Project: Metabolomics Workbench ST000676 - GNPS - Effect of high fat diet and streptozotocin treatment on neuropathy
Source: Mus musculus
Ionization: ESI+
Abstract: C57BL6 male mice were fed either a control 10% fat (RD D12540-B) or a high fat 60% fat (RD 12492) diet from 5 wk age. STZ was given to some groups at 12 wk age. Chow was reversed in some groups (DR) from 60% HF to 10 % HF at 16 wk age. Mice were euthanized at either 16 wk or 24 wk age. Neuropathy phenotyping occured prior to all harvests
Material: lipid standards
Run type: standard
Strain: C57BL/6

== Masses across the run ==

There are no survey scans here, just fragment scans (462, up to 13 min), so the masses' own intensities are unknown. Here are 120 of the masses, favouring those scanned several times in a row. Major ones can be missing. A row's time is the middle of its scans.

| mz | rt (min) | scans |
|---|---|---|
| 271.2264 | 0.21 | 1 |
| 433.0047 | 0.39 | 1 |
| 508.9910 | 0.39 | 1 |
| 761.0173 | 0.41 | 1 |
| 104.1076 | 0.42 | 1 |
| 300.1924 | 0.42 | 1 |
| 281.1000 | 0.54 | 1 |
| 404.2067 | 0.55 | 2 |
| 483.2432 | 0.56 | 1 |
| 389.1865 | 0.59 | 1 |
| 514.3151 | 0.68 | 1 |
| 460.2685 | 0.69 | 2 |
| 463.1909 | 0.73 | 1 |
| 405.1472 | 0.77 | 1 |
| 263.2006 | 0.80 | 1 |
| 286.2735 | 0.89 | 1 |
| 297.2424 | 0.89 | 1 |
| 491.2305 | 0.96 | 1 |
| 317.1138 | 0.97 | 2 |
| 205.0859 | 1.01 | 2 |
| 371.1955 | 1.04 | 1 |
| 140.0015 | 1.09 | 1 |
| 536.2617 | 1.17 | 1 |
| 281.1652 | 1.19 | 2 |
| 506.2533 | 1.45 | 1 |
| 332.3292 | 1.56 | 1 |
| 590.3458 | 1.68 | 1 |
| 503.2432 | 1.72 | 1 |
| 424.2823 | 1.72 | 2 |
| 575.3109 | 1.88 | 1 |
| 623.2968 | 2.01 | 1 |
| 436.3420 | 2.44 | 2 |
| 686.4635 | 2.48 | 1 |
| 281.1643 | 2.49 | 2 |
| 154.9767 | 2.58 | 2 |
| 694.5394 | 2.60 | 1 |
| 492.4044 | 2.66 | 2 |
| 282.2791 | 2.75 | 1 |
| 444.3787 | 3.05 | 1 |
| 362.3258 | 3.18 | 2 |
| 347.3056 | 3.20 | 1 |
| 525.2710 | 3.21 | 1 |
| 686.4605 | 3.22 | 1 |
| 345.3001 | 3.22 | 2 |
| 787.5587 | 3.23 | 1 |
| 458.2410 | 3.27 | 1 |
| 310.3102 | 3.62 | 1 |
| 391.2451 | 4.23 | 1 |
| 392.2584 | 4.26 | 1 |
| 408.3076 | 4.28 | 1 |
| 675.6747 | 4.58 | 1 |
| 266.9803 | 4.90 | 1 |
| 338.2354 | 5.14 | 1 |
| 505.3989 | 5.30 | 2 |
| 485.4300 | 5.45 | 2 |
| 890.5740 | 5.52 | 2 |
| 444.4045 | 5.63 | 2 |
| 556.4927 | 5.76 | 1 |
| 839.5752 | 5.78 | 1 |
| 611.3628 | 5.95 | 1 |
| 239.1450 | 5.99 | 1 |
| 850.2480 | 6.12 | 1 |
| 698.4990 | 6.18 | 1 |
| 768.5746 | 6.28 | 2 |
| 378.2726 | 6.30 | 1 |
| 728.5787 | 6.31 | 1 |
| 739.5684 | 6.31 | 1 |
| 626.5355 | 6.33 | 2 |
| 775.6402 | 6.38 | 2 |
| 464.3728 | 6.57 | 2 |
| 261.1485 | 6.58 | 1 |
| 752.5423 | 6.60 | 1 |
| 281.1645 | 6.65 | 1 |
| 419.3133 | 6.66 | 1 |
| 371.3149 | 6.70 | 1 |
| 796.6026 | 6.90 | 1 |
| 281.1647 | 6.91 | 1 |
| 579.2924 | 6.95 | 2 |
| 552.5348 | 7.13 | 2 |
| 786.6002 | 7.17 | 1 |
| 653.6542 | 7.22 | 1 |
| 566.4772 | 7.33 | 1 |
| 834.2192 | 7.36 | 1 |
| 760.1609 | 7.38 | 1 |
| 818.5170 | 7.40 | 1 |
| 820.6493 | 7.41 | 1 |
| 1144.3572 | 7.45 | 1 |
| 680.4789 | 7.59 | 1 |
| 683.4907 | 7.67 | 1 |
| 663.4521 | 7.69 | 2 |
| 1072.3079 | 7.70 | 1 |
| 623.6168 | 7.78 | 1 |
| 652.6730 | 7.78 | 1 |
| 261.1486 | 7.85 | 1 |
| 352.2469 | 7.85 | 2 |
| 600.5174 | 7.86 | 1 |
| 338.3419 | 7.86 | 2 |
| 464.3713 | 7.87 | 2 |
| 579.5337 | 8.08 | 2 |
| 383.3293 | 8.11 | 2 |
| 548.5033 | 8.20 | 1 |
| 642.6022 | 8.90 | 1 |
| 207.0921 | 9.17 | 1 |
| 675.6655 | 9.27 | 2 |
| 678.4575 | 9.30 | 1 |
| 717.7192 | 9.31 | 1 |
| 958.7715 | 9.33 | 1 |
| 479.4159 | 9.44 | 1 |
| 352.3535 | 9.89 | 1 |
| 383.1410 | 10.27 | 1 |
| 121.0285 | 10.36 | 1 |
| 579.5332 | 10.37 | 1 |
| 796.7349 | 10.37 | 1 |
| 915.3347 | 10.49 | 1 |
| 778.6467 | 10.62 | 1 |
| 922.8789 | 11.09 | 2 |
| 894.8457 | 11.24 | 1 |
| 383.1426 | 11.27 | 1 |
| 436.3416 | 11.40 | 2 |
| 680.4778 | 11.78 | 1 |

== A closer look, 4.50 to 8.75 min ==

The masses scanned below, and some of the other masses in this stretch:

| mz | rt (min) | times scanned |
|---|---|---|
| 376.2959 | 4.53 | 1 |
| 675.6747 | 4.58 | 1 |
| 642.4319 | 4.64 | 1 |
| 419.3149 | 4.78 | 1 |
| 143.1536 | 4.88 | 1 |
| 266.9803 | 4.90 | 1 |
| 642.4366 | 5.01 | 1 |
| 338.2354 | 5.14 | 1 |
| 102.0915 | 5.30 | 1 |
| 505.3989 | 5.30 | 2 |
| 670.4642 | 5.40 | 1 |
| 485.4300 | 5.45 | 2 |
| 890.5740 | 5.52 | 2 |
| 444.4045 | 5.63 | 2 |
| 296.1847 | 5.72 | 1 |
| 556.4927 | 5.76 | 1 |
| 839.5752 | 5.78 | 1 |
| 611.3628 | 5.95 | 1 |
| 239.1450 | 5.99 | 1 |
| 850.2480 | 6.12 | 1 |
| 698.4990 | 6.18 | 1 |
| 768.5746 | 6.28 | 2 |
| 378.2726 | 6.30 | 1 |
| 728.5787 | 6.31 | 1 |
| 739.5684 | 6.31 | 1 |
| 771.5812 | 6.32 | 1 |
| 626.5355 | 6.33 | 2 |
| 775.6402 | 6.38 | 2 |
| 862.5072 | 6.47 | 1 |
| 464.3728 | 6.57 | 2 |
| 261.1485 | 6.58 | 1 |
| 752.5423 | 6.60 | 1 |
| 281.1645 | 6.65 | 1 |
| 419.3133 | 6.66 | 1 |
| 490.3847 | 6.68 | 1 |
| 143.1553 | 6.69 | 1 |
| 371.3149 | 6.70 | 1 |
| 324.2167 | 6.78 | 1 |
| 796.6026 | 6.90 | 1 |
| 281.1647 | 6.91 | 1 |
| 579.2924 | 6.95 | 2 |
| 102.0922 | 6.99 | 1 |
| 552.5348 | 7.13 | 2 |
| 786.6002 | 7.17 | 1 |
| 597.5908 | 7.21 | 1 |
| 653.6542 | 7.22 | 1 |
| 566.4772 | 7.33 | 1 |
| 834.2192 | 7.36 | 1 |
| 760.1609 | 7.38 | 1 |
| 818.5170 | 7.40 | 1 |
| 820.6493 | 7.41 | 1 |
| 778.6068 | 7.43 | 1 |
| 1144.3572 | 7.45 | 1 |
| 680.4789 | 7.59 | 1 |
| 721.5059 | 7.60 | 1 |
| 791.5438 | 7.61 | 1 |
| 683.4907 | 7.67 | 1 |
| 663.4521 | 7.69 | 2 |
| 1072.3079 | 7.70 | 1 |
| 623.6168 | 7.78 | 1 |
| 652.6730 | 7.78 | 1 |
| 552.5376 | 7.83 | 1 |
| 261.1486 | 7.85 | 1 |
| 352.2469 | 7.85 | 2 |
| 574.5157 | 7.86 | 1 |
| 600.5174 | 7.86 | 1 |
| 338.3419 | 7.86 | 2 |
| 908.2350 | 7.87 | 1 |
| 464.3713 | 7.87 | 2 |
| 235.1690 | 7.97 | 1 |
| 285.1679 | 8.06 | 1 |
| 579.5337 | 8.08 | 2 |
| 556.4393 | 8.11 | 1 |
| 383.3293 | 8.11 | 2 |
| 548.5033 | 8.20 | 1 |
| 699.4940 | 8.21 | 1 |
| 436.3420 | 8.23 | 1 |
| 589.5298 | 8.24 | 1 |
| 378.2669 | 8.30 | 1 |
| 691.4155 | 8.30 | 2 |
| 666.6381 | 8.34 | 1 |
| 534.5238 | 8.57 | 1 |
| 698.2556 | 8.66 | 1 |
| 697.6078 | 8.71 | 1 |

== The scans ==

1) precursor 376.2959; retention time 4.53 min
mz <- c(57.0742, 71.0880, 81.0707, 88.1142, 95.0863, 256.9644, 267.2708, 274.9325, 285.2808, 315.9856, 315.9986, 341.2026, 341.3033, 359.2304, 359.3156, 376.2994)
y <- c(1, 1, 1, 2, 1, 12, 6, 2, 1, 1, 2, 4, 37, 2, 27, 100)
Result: Best ion formula, uncertain: C22H43KNO+. This ion alone may not settle the call.

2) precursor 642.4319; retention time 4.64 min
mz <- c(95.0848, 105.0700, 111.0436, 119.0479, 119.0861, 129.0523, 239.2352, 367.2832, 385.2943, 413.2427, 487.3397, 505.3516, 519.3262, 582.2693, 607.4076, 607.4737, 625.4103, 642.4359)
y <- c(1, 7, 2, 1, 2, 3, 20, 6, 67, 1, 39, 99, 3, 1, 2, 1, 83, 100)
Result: Low-mass fragments fit 105.0700 C8H9+. Ranked ion formulas (unconfirmed): C38H60NO7+, score 0.09. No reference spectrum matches.

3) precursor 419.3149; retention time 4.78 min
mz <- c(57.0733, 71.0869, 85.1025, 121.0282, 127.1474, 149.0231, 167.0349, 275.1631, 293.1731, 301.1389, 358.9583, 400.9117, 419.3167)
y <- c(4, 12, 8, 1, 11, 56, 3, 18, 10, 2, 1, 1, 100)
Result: Likely Diisononyl phthalate, CC(C)CCCCCCOC(=O)c1ccccc1C(=O)OCCCCCCC(C)C or a close isomer (C26H42O4, [M+H]+). Likely class: Benzene and substituted derivatives.
Peak formulas, by exact mass: 419.3167 C26H43O4+ (precursor); 293.1731 C17H25O4+; 275.1631 C17H23O3+; 167.0349 C8H7O4+; 149.0231 C8H5O3+; 127.1474 C9H19+; 85.1025 C6H13+; 71.0869 C5H11+

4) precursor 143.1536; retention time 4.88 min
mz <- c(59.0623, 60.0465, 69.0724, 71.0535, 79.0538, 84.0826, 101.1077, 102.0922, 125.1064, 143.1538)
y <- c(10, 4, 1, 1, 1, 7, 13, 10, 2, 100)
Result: Losses from the precursor: C3H6 to 101.1077. Low-mass fragments fit 101.1077 C5H13N2+. No confident formula. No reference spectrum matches.

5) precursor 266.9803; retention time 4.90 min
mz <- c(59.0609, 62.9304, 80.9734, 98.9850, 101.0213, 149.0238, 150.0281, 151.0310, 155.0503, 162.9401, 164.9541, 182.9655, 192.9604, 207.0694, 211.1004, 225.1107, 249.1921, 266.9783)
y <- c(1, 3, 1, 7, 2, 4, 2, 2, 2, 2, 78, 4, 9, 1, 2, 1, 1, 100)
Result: Likely inorganic or metal-containing ion.

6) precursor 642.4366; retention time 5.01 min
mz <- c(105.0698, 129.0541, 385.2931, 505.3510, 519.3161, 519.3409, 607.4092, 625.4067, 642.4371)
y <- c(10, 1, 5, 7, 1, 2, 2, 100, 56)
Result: Best ion formula, uncertain: C38H60NO7+.
Possible structures for C38H56O7 [M+NH4]+ (probability): CCCCCCCCCCCCCCCC(=O)OCC(O)C1OC(c2ccc(C)cc2)OC2COC(c3ccc(C)cc3)OC21 (in silico): 10%; other: 90%
Peak formulas, by exact mass: 642.4371 C38H60NO7+ (precursor); 625.4067 C38H57O7+ (loss of NH3); 505.3510 C30H49O6+; 385.2931 C22H41O5+; 105.0698 C8H9+

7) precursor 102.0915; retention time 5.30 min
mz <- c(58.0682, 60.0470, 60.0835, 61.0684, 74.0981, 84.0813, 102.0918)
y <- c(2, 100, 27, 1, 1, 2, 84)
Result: Best ion formula, uncertain: C5H12NO+.

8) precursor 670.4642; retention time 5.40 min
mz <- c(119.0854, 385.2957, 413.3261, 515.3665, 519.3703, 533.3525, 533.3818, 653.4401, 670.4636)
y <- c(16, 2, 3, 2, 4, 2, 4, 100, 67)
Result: Likely formula C40H60O7 ([M+NH4]+, ion C40H64NO7+).
Peak formulas, by exact mass: 670.4636 C40H64NO7+ (precursor); 653.4401 C40H61O7+ (loss of NH3); 119.0854 C9H11+

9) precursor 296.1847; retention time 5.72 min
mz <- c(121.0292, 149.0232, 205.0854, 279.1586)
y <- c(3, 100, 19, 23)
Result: [M+NH4]+ of C16H22O4; a weak lead is Dibutyl phthalate, CCCCOC(=O)c1ccccc1C(=O)OCCCC or something close to it. Likely class: Benzene and substituted derivatives.
Peak formulas, by exact mass: 279.1586 C16H23O4+ (loss of NH3); 149.0232 C8H5O3+

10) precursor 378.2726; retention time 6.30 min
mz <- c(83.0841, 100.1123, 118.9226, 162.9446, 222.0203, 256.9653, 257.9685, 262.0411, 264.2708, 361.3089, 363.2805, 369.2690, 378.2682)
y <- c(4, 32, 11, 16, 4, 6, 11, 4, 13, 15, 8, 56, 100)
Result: Low-mass fragments fit 100.1123 C6H14N+, 83.0841 C6H11+. No confident formula. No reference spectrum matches.

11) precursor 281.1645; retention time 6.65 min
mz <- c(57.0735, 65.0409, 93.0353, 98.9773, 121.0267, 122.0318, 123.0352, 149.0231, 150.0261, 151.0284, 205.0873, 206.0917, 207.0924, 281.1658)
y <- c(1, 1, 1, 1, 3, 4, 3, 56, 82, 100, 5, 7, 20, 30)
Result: Best ion formula, uncertain: C16H23O4+. The selected precursor is its M+2 isotope peak.

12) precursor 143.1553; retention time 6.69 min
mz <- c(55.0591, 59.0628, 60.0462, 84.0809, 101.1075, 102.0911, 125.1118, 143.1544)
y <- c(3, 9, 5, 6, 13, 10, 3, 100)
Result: Likely formula C8H18N2 ([M+H]+, ion C8H19N2+).

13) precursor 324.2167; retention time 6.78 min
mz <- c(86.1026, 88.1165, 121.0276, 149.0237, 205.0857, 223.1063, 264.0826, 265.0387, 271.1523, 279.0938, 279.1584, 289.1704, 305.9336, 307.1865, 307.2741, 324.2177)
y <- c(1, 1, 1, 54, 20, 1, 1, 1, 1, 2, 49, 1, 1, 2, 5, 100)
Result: Losses from the precursor: C2H7N to 279.1584. Ranked ion formulas (unconfirmed): C18H30NO4+, score 0.80. Under C18H30NO4+: peaks explained: 279.1584 C16H23O4+, 149.0237 C8H5O3+. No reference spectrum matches.

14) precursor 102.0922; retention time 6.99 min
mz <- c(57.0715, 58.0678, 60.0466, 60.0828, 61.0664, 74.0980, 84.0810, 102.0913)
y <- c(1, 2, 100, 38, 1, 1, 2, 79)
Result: Best ion formula, uncertain: C5H12NO+.

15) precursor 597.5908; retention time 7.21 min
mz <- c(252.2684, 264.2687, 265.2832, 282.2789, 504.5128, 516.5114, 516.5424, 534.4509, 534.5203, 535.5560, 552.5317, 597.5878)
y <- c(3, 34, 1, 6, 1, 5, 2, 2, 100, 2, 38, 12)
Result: Probably Cer 37:1;O2, C37H73NO3, as [M+NH4]+.
Peak formulas, by exact mass: 597.5878 C37H77N2O3+ (precursor); 552.5317 C35H70NO3+ (loss of C2H7N); 534.5203 C35H68NO2+; 516.5114 C35H66NO+; 282.2789 C18H36NO+; 264.2687 C18H34N+

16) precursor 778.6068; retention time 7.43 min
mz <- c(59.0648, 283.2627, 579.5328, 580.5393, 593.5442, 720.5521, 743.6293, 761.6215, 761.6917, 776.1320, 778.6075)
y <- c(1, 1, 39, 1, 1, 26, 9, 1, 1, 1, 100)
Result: Composition C44H86NNaO6P+; not identified further. This ion alone may not settle the call.

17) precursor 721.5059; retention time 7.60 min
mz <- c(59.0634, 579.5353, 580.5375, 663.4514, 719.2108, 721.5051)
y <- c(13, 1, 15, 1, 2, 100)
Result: Best ion formula, uncertain: C44H70N2O4P+. This ion alone may not settle the call.

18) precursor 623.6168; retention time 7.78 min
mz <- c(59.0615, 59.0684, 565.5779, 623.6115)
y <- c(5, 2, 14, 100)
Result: A weak lead: Cer 40:1;O2, C40H79NO3, [M+H]+. The selected precursor is its M+1 isotope peak.

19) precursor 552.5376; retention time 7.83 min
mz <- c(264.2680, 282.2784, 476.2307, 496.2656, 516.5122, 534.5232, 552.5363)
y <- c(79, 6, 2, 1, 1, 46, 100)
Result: Lipid: Cer 18:1;O2/17:0 (C35H69NO3, [M+H]+).
Peak formulas, by exact mass: 552.5363 C35H70NO3+ (precursor); 534.5232 C35H68NO2+ (loss of H2O); 282.2784 C18H36NO+; 264.2680 C18H34N+

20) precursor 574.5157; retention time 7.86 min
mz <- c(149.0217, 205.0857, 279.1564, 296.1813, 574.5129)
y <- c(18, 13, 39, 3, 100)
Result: Appears at about the same time as scan 19, and the two masses fit one molecule, C35H69NO3, as [M+H]+ there and [M+Na]+ here. So this ion is probably C35H69NNaO3+.

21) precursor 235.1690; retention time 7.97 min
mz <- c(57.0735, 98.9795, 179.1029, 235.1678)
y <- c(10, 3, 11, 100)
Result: Best ion formula, uncertain: C15H23O2+.

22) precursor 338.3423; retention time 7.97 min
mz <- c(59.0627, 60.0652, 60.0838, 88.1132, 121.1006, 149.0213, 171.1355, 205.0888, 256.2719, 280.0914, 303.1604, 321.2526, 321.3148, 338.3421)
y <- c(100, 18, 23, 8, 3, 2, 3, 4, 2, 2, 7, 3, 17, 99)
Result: Best ion formula, uncertain: C22H44NO+. This spectrum alone may not be enough to confirm it.

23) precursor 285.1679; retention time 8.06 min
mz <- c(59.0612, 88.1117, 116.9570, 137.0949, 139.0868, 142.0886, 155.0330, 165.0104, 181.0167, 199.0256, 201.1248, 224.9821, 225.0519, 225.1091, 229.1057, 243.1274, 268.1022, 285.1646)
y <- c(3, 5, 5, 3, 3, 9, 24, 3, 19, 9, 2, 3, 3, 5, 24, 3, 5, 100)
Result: Losses from the precursor: C4H8 to 229.1057. Low-mass fragments fit 88.1117 C5H14N+, 59.0612 C2H7N2+. No confident formula. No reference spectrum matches.

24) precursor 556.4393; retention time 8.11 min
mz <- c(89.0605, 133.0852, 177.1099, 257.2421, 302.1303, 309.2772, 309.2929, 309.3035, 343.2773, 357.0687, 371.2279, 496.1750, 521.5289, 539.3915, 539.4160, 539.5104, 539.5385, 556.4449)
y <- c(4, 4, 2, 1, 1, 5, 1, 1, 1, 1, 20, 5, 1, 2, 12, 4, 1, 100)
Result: Losses from the precursor: NH3 to 539.4160. Low-mass fragments fit 89.0605 C4H9O2+. No confident formula. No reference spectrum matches.

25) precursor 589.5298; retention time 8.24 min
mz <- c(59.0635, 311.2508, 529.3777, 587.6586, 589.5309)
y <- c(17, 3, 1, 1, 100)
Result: Composition C37H69N2O3+; not identified further. This ion alone may not settle the call.

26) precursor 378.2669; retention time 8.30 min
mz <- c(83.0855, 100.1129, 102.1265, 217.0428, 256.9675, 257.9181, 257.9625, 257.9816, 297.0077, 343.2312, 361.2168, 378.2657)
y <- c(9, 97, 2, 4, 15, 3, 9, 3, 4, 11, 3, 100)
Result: Likely formula C22H35NO4 ([M+H]+, ion C22H36NO4+). A better scan would help confirm this.
Possible structures for C22H35NO4 [M+H]+ (probability): CCCCCCCCOC(=O)c1ccccc1C(=O)OCCN(CC)CC: 11%; other: 89%
Peak formulas, by exact mass: 378.2657 C22H36NO4+ (precursor); 100.1129 C6H14N+; 83.0855 C6H11+

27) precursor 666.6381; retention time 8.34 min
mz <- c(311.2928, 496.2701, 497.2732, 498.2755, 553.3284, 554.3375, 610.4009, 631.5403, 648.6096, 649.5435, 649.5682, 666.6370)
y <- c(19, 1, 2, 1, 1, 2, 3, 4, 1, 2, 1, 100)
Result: Best ion formula, uncertain: C42H84NO4+.
Possible structures for C42H84NO4 [M]+ (probability): dimethylbis[2-(octadecanoyloxy)ethyl]azanium, CCCCCCCCCCCCCCCCCC(=O)OCC[N+](C)(C)CCOC(=O)CCCCCCCCCCCCCCCCC: 36%; other: 64%
Peak formulas, by exact mass: 666.6370 C42H84NO4+ (precursor); 311.2928 C20H39O2+

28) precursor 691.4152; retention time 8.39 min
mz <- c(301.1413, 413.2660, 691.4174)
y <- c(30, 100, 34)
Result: Composition C40H60NaO8+; not identified further. A better scan would help confirm this.

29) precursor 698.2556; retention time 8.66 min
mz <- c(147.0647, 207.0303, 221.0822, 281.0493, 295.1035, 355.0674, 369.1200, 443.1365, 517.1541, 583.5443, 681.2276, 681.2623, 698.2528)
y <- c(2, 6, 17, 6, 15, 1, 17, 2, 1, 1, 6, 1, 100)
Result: Likely siloxane background ion.

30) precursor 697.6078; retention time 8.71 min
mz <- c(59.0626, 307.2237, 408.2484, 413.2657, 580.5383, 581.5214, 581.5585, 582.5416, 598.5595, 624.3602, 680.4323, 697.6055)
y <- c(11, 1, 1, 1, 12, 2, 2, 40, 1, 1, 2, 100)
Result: Likely inorganic or metal-containing ion.

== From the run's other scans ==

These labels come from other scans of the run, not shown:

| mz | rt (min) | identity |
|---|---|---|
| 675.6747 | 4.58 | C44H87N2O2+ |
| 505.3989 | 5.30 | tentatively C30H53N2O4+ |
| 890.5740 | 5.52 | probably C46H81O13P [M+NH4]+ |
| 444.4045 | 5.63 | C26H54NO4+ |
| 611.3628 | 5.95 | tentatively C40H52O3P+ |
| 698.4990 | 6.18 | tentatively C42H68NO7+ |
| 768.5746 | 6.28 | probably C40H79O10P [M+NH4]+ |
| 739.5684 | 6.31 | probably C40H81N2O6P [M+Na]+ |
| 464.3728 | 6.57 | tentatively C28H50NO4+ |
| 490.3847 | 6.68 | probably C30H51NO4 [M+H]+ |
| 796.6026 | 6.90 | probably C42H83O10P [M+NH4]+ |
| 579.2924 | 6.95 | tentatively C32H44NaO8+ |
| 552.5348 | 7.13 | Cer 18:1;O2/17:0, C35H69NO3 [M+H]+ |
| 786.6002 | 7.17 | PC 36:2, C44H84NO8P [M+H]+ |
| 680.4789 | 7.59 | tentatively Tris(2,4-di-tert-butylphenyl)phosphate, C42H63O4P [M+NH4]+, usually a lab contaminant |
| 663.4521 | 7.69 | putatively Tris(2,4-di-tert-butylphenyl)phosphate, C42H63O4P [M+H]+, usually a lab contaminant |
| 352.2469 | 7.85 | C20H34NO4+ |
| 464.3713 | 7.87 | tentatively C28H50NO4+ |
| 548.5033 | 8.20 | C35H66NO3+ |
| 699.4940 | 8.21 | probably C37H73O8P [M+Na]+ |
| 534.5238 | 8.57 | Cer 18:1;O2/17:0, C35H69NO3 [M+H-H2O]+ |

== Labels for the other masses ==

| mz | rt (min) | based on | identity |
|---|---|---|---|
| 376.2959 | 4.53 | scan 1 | tentatively C22H43KNO+ |
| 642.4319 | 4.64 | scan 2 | not assigned |
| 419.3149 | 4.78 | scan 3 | likely Diisononyl phthalate or an isomer, C26H42O4 [M+H]+, usually a lab contaminant |
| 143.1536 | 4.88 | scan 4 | not assigned |
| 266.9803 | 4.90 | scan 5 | probably an inorganic or metal-containing ion |
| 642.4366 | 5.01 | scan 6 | tentatively C38H60NO7+ |
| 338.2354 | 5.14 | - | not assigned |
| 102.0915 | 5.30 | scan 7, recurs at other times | tentatively C5H12NO+ (perhaps background, or a peak's tail) |
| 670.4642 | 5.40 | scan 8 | probably C40H60O7 [M+NH4]+ |
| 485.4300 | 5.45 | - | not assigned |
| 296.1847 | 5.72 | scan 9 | tentatively Dibutyl phthalate or an isomer, C16H22O4 [M+NH4]+, usually a lab contaminant |
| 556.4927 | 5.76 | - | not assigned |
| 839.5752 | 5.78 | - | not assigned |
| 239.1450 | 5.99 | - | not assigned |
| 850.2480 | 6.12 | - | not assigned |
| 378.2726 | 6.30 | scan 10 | not assigned |
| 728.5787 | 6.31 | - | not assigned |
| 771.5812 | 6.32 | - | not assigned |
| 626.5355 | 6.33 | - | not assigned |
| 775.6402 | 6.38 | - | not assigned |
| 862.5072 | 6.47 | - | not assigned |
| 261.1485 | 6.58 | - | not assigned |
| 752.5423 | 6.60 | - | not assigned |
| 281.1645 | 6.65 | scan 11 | perhaps an isotope peak of C16H23O4+ |
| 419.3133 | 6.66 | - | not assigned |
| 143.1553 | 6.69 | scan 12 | probably C8H18N2 [M+H]+ |
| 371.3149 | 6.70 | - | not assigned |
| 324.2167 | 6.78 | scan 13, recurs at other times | not assigned (perhaps background, or a peak's tail) |
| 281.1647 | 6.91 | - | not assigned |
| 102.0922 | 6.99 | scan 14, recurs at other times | tentatively C5H12NO+ (perhaps background, or a peak's tail) |
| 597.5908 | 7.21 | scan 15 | likely Cer 37:1;O2, C37H73NO3 [M+NH4]+ |
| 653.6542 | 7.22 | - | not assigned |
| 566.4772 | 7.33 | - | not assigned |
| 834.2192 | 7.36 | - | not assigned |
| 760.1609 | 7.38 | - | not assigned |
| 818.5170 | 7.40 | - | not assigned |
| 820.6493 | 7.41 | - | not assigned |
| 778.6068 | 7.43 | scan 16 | probably C44H86NNaO6P+ |
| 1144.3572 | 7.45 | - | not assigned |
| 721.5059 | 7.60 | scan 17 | tentatively C44H70N2O4P+ |
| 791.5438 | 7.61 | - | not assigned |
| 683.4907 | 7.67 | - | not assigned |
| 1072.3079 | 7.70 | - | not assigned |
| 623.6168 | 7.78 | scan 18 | perhaps an isotope peak of C40H80NO3+ |
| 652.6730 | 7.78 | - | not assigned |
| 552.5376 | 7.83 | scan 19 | Cer 18:1;O2/17:0, C35H69NO3 [M+H]+ |
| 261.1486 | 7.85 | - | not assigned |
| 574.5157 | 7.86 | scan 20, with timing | probably [M+Na]+ of the molecule that gives 552.5376 (Cer 18:1;O2/17:0) |
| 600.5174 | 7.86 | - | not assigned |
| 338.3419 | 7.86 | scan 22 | tentatively C22H44NO+ |
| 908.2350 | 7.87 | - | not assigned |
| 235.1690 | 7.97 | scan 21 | tentatively C15H23O2+ |
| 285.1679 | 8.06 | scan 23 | not assigned |
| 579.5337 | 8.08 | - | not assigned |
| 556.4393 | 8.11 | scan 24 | not assigned |
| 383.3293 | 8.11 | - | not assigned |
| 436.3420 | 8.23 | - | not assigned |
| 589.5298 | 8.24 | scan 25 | probably C37H69N2O3+ |
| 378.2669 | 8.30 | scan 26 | probably C22H35NO4 [M+H]+ |
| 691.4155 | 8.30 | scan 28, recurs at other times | probably C40H60NaO8+ (perhaps background, or a peak's tail) |
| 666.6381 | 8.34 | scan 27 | tentatively C42H84NO4+ |
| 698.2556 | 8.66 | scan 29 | probably a siloxane background ion |
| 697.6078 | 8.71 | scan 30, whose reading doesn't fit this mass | not assigned |

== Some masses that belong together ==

- At 7.83 min, 2 masses probably come from one molecule, Cer 18:1;O2/17:0 (C35H69NO3): 552.5376 [M+H]+ and 574.5157 [M+Na]+.